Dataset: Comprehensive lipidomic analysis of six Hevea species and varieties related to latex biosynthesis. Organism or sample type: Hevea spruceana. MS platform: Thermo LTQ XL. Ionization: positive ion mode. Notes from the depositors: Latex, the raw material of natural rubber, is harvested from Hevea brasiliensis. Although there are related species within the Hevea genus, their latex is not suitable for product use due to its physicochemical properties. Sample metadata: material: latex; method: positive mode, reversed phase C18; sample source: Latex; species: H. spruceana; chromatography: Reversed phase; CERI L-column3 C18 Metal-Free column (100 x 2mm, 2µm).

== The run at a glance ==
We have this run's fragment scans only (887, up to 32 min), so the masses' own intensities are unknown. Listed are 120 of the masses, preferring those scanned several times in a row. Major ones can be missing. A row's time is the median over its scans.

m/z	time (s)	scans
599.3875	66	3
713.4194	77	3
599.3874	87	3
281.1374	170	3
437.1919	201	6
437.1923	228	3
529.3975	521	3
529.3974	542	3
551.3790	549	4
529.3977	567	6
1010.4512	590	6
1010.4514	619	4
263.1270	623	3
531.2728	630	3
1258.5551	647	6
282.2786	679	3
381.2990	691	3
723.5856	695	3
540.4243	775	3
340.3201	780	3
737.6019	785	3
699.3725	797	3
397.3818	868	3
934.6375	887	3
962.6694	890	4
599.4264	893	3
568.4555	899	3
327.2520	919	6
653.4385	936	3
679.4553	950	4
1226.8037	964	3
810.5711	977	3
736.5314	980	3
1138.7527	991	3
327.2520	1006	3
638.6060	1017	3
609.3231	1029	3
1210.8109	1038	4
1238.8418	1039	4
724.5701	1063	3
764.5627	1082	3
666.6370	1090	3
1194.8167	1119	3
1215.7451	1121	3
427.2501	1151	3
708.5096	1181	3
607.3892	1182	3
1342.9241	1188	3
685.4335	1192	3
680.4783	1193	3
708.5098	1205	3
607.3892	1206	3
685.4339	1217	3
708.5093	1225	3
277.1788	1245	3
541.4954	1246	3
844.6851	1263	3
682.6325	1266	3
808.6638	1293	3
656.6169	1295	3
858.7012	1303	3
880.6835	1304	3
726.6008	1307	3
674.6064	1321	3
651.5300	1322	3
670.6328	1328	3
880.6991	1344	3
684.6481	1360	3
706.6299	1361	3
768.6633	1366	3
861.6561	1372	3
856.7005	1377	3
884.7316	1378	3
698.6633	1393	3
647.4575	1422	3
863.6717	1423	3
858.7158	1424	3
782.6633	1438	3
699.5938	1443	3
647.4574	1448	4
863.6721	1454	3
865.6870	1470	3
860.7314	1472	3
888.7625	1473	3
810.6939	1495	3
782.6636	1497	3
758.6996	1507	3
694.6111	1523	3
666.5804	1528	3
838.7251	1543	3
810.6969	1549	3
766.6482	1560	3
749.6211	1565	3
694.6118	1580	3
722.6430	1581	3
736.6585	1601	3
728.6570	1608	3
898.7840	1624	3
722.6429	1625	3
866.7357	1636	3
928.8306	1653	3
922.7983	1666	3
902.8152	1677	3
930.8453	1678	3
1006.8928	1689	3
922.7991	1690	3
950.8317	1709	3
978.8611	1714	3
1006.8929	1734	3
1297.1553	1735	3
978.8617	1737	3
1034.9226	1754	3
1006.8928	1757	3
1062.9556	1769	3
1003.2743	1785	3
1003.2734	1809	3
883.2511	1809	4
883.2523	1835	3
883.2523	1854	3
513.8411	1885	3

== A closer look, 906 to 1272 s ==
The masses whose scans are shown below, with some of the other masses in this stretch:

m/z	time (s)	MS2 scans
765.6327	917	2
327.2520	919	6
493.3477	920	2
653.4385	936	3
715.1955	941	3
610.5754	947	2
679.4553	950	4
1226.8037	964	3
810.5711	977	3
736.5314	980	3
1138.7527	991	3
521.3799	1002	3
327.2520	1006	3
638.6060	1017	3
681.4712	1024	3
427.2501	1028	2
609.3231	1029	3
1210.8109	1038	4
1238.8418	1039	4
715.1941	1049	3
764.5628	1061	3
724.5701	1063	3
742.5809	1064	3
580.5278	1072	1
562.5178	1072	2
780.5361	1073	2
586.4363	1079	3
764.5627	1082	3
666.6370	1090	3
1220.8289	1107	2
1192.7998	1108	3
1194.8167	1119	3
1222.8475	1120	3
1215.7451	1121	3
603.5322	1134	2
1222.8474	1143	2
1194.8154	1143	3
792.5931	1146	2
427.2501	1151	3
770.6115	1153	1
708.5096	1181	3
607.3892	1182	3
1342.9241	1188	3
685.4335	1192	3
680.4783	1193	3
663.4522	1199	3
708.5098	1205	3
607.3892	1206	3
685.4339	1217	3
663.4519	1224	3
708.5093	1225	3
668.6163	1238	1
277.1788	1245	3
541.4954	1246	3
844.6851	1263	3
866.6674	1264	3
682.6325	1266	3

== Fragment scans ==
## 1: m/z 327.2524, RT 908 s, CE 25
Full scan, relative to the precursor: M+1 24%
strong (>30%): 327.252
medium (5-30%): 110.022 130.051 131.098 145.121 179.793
Best ion formula, uncertain: C19H35O4+.

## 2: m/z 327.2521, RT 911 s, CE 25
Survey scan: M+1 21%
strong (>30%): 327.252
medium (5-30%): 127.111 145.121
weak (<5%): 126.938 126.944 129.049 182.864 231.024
Best ion formula, uncertain: C19H35O4+. Confidence 0.76.
Peak formulas, by exact mass: m/z 327.252 C19H35O4+ (precursor); m/z 145.121 C8H17O2+; m/z 127.111 C8H15O+

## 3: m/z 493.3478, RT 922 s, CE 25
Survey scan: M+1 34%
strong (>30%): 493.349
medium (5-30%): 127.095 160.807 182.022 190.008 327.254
Best ion formula, uncertain: C27H50NaO6+. A better scan would help confirm this.

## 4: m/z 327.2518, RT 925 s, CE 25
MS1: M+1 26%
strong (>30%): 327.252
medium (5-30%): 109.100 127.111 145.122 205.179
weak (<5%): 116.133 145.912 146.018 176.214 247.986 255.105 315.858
Best ion formula, uncertain: C19H35O4+. A better scan would help confirm this. Confidence 0.89.
Peak formulas, by exact mass: m/z 327.252 C19H35O4+ (precursor); m/z 205.179 C11H25O3+; m/z 145.122 C8H17O2+; m/z 127.111 C8H15O+; m/z 109.100 C8H13+

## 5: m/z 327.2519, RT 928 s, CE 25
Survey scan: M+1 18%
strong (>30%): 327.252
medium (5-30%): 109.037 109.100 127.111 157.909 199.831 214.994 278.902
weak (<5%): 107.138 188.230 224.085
Best ion formula, uncertain: C19H35O4+.

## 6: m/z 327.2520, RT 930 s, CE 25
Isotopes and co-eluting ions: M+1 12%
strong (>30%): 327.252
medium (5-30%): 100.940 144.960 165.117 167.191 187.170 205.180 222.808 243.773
Best ion formula, uncertain: C19H35O4+. A better scan would help confirm this.

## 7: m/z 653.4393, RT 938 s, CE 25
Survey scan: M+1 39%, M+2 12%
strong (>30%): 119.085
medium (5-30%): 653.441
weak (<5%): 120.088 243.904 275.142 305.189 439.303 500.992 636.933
By mass alone: 119.085 C9H11+. Tentative formulas, best first: C40H61O7+ 0.66. The first would be C40H60O7 as [M+H]+. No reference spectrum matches.

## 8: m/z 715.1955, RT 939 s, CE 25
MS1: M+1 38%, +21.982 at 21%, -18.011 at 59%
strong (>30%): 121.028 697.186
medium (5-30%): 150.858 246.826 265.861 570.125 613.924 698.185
Tentative formulas, best first: C33H35N2O16+ 0.24. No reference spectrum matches.

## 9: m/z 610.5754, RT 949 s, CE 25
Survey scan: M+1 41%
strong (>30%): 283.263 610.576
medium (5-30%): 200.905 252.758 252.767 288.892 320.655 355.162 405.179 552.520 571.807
Best ion formula, uncertain: C38H76NO4+.

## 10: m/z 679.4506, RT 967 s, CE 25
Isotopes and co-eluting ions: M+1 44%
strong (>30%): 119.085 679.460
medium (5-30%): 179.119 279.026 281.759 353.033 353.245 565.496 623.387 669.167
Mass differences fit C4H8 to 623.387. By mass alone: 119.085 C9H11+. No confident formula. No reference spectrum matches.

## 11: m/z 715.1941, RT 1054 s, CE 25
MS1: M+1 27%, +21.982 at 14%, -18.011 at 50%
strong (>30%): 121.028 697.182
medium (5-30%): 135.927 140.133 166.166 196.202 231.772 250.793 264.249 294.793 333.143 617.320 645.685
Mass differences fit H2O to 697.182. No confident formula. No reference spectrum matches.

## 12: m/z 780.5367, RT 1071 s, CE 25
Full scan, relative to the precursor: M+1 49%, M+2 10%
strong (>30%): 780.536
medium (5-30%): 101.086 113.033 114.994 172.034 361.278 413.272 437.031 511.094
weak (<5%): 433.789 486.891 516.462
Best ion formula, uncertain: C42H79KNO9+. Another ion of the same compound would help confirm this.

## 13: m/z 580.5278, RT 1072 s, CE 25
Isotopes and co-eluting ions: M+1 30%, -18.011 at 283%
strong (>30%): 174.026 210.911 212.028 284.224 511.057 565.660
Best ion formula, uncertain: C36H70NO4+. Another ion of the same compound would help confirm this. Much of the strong signal is not assigned to this ion.

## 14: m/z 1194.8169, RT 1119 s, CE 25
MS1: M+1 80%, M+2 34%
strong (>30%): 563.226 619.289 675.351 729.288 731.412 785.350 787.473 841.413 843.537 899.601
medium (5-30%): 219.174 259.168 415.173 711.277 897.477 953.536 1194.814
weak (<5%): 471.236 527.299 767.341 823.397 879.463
Best ion formula, uncertain: C73H112NO12+. Confidence 0.35.
Peak formulas, by exact mass: m/z 1194.814 C73H112NO12+ (precursor); m/z 953.536 C57H77O12+; m/z 843.537 C52H75O9+; m/z 841.413 C49H61O12+; m/z 787.473 C48H67O9+; m/z 785.350 C45H53O12+; m/z 731.412 C44H59O9+; m/z 729.288 C41H45O12+; m/z 675.351 C40H51O9+; m/z 471.236 C27H35O7+; m/z 415.173 C23H27O7+; m/z 259.168 C17H23O2+; m/z 219.174 C15H23O+

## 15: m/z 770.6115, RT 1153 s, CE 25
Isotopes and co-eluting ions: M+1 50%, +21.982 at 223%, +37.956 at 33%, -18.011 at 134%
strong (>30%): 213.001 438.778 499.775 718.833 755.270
Best ion formula, uncertain: C44H84NO9+. Another ion of the same compound would help confirm this. Much of the strong signal is not assigned to this ion.

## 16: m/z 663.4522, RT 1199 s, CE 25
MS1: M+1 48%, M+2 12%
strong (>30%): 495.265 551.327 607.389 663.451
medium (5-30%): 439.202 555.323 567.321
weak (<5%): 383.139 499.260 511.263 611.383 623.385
C42H63O4P, seen as [M+H]+. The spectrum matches Tris(2,4-di-tert-butylphenyl)phosphate, CC(C)(C)c1ccc(OP(=O)(Oc2ccc(C(C)(C)C)cc2C(C)(C)C)Oc2ccc(C(C)(C)C)cc2C(C)(C)C)c(C(C)(C)C)c1 (MSI level 2). A positional isomer or stereoisomer could give the same spectrum. Belongs to Organic phosphoric acids and derivatives.
Peak formulas, by exact mass: m/z 663.451 C42H64O4P+ (precursor); m/z 607.389 C38H56O4P+ loss of C4H8; m/z 551.327 C34H48O4P+; m/z 495.265 C30H40O4P+; m/z 383.139 C22H24O4P+

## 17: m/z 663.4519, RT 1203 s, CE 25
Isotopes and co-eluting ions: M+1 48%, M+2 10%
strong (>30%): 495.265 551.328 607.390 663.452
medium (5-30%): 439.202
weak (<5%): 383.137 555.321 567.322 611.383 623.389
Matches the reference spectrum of Tris(2,4-di-tert-butylphenyl)phosphate. Formula C42H63O4P, ion [M+H]+, structure CC(C)(C)c1ccc(OP(=O)(Oc2ccc(C(C)(C)C)cc2C(C)(C)C)Oc2ccc(C(C)(C)C)cc2C(C)(C)C)c(C(C)(C)C)c1. Belongs to Organic acids and derivatives > Organic phosphoric acids and derivatives.
Peak formulas, by exact mass: m/z 663.452 C42H64O4P+ (precursor); m/z 607.390 C38H56O4P+ loss of C4H8; m/z 495.265 C30H40O4P+; m/z 439.202 C26H32O4P+

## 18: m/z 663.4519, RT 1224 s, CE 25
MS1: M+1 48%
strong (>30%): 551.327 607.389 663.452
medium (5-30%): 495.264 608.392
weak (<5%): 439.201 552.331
Tentative: Tris(2,4-di-tert-butylphenyl)phosphate (C42H63O4P, [M+H]+), c1cc(OP(=O)(Oc2ccc(C(C)(C)C)cc2C(C)(C)C)Oc2ccc(C(C)(C)C)cc2C(C)(C)C)c(C(C)(C)C)cc1C(C)(C)C, or a close isomer. Belongs to Organic acids and derivatives / Organic phosphoric acids and derivatives.
Peak formulas, by exact mass: m/z 663.452 C42H64O4P+ (precursor); m/z 607.389 C38H56O4P+ loss of C4H8; m/z 551.327 C34H48O4P+; m/z 495.264 C30H40O4P+; m/z 439.201 C26H32O4P+

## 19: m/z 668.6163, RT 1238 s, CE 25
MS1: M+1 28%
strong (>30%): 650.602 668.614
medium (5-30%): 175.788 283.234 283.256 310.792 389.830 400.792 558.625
Reads as inorganic or metal-containing ion. Confidence 0.65.

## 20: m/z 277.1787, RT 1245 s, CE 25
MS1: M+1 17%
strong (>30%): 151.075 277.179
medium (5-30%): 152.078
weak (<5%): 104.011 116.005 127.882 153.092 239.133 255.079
Best ion formula, uncertain: C17H25O3+. A better scan would help confirm this. Confidence 0.68.
Peak formulas, by exact mass: m/z 277.179 C17H25O3+ (precursor); m/z 151.075 C9H11O2+

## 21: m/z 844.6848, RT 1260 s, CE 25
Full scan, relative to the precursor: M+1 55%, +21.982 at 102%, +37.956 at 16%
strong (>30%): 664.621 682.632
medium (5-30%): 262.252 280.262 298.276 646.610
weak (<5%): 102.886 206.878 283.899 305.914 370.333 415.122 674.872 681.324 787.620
C48H94NO10+; most likely C48H93NO10 as [M+H]+. No structure assigned. Confidence 0.98. Class: Sphingolipids.
Peak formulas, by exact mass: m/z 682.632 C42H84NO5+; m/z 664.621 C42H82NO4+; m/z 646.610 C42H80NO3+; m/z 280.262 C18H34NO+; m/z 262.252 C18H32N+

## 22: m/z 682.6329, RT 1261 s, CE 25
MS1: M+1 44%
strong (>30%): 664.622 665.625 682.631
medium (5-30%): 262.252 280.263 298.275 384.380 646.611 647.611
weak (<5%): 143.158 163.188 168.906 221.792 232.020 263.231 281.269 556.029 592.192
C42H84NO5+; most likely C42H83NO5 as [M+H]+. No structure assigned. Confidence 0.97. Class: Sphingolipids.
Peak formulas, by exact mass: m/z 682.631 C42H84NO5+ (precursor); m/z 664.622 C42H82NO4+ loss of H2O; m/z 646.611 C42H80NO3+ loss of 2 H2O; m/z 262.252 C18H32N+

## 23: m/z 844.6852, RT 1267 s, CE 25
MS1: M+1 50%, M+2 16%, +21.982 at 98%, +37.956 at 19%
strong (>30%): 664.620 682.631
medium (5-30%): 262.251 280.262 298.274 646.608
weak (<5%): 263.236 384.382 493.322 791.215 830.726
C48H94NO10+; most likely C48H93NO10 as [M+H]+. No structure assigned. Confidence 0.99. Class: Sphingolipids.
Peak formulas, by exact mass: m/z 682.631 C42H84NO5+; m/z 664.620 C42H82NO4+; m/z 646.608 C42H80NO3+; m/z 280.262 C18H34NO+; m/z 262.251 C18H32N+

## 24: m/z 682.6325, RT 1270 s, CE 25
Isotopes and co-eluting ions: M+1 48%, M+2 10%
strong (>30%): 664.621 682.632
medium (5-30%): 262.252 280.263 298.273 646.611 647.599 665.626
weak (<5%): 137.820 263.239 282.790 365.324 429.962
C42H84NO5+; most likely C42H83NO5 as [M+H]+. No structure assigned. Confidence 0.96. Class: Sphingolipids.
Peak formulas, by exact mass: m/z 682.632 C42H84NO5+ (precursor); m/z 664.621 C42H82NO4+ loss of H2O; m/z 646.611 C42H80NO3+ loss of 2 H2O; m/z 298.273 C18H36NO2+; m/z 262.252 C18H32N+

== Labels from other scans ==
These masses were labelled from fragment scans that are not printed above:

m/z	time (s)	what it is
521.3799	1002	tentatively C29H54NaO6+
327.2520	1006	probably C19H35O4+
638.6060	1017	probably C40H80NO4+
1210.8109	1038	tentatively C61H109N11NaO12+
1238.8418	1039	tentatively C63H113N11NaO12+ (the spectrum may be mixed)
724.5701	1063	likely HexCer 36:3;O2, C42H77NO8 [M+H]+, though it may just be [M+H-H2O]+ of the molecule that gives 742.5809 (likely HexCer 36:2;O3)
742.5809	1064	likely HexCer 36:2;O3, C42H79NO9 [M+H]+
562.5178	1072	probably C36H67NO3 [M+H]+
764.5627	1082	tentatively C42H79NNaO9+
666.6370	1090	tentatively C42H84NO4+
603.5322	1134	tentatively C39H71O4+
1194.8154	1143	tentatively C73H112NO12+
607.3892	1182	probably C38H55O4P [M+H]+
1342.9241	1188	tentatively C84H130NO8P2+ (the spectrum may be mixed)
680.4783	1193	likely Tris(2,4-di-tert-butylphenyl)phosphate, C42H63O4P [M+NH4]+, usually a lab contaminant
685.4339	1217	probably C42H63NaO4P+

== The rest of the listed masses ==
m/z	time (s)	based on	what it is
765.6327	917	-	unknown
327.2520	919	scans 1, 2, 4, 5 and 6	tentatively C19H35O4+
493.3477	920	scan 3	tentatively C27H50NaO6+
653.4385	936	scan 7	unknown
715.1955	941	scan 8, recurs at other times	unknown (perhaps background, or a peak's tail)
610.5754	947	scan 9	tentatively C38H76NO4+
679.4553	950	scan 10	unknown
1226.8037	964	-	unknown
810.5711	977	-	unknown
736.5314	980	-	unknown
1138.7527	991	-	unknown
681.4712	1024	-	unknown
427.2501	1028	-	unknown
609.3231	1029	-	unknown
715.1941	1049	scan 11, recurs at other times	unknown (perhaps background, or a peak's tail)
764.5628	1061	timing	probably [M+Na]+ of the molecule that gives 742.5809 (likely HexCer 36:2;O3)
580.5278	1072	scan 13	tentatively C36H70NO4+ (the spectrum may be mixed)
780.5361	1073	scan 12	tentatively C42H79KNO9+
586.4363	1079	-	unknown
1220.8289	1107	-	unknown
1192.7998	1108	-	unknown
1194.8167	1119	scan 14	tentatively C73H112NO12+
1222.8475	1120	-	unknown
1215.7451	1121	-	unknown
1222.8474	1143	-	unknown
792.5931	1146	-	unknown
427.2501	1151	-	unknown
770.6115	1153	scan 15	tentatively C44H84NO9+ (the spectrum may be mixed)
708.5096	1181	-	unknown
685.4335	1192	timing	probably [M+Na]+ of the molecule that gives 680.4783 (likely Tris(2,4-di-tert-butylphenyl)phosphate), usually a lab contaminant
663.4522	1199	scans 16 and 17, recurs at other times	putatively Tris(2,4-di-tert-butylphenyl)phosphate, C42H63O4P [M+H]+, usually a lab contaminant (perhaps background, or a peak's tail)
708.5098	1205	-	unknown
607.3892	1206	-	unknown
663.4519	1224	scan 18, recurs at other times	tentatively Tris(2,4-di-tert-butylphenyl)phosphate or an isomer, C42H63O4P [M+H]+, usually a lab contaminant (perhaps background, or a peak's tail)
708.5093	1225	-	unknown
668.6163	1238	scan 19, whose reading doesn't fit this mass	unknown
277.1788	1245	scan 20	tentatively C17H25O3+
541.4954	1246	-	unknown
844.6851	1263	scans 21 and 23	probably C48H93NO10 [M+H]+
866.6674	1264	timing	probably [M+Na]+ of the molecule that gives 844.6851 (C48H93NO10)
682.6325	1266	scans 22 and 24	probably C42H83NO5 [M+H]+

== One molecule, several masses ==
- At 1064 s, 2 masses probably come from one molecule, likely HexCer 36:2;O3 (C42H79NO9): 742.5809 [M+H]+ and 764.5628 [M+Na]+.
- At 1193 s, 2 masses probably come from one molecule, likely Tris(2,4-di-tert-butylphenyl)phosphate (C42H63O4P), usually a lab contaminant: 680.4783 [M+NH4]+ and 685.4335 [M+Na]+.
- At 1263 s, 2 masses probably come from one molecule, C48H93NO10: 844.6851 [M+H]+ and 866.6674 [M+Na]+.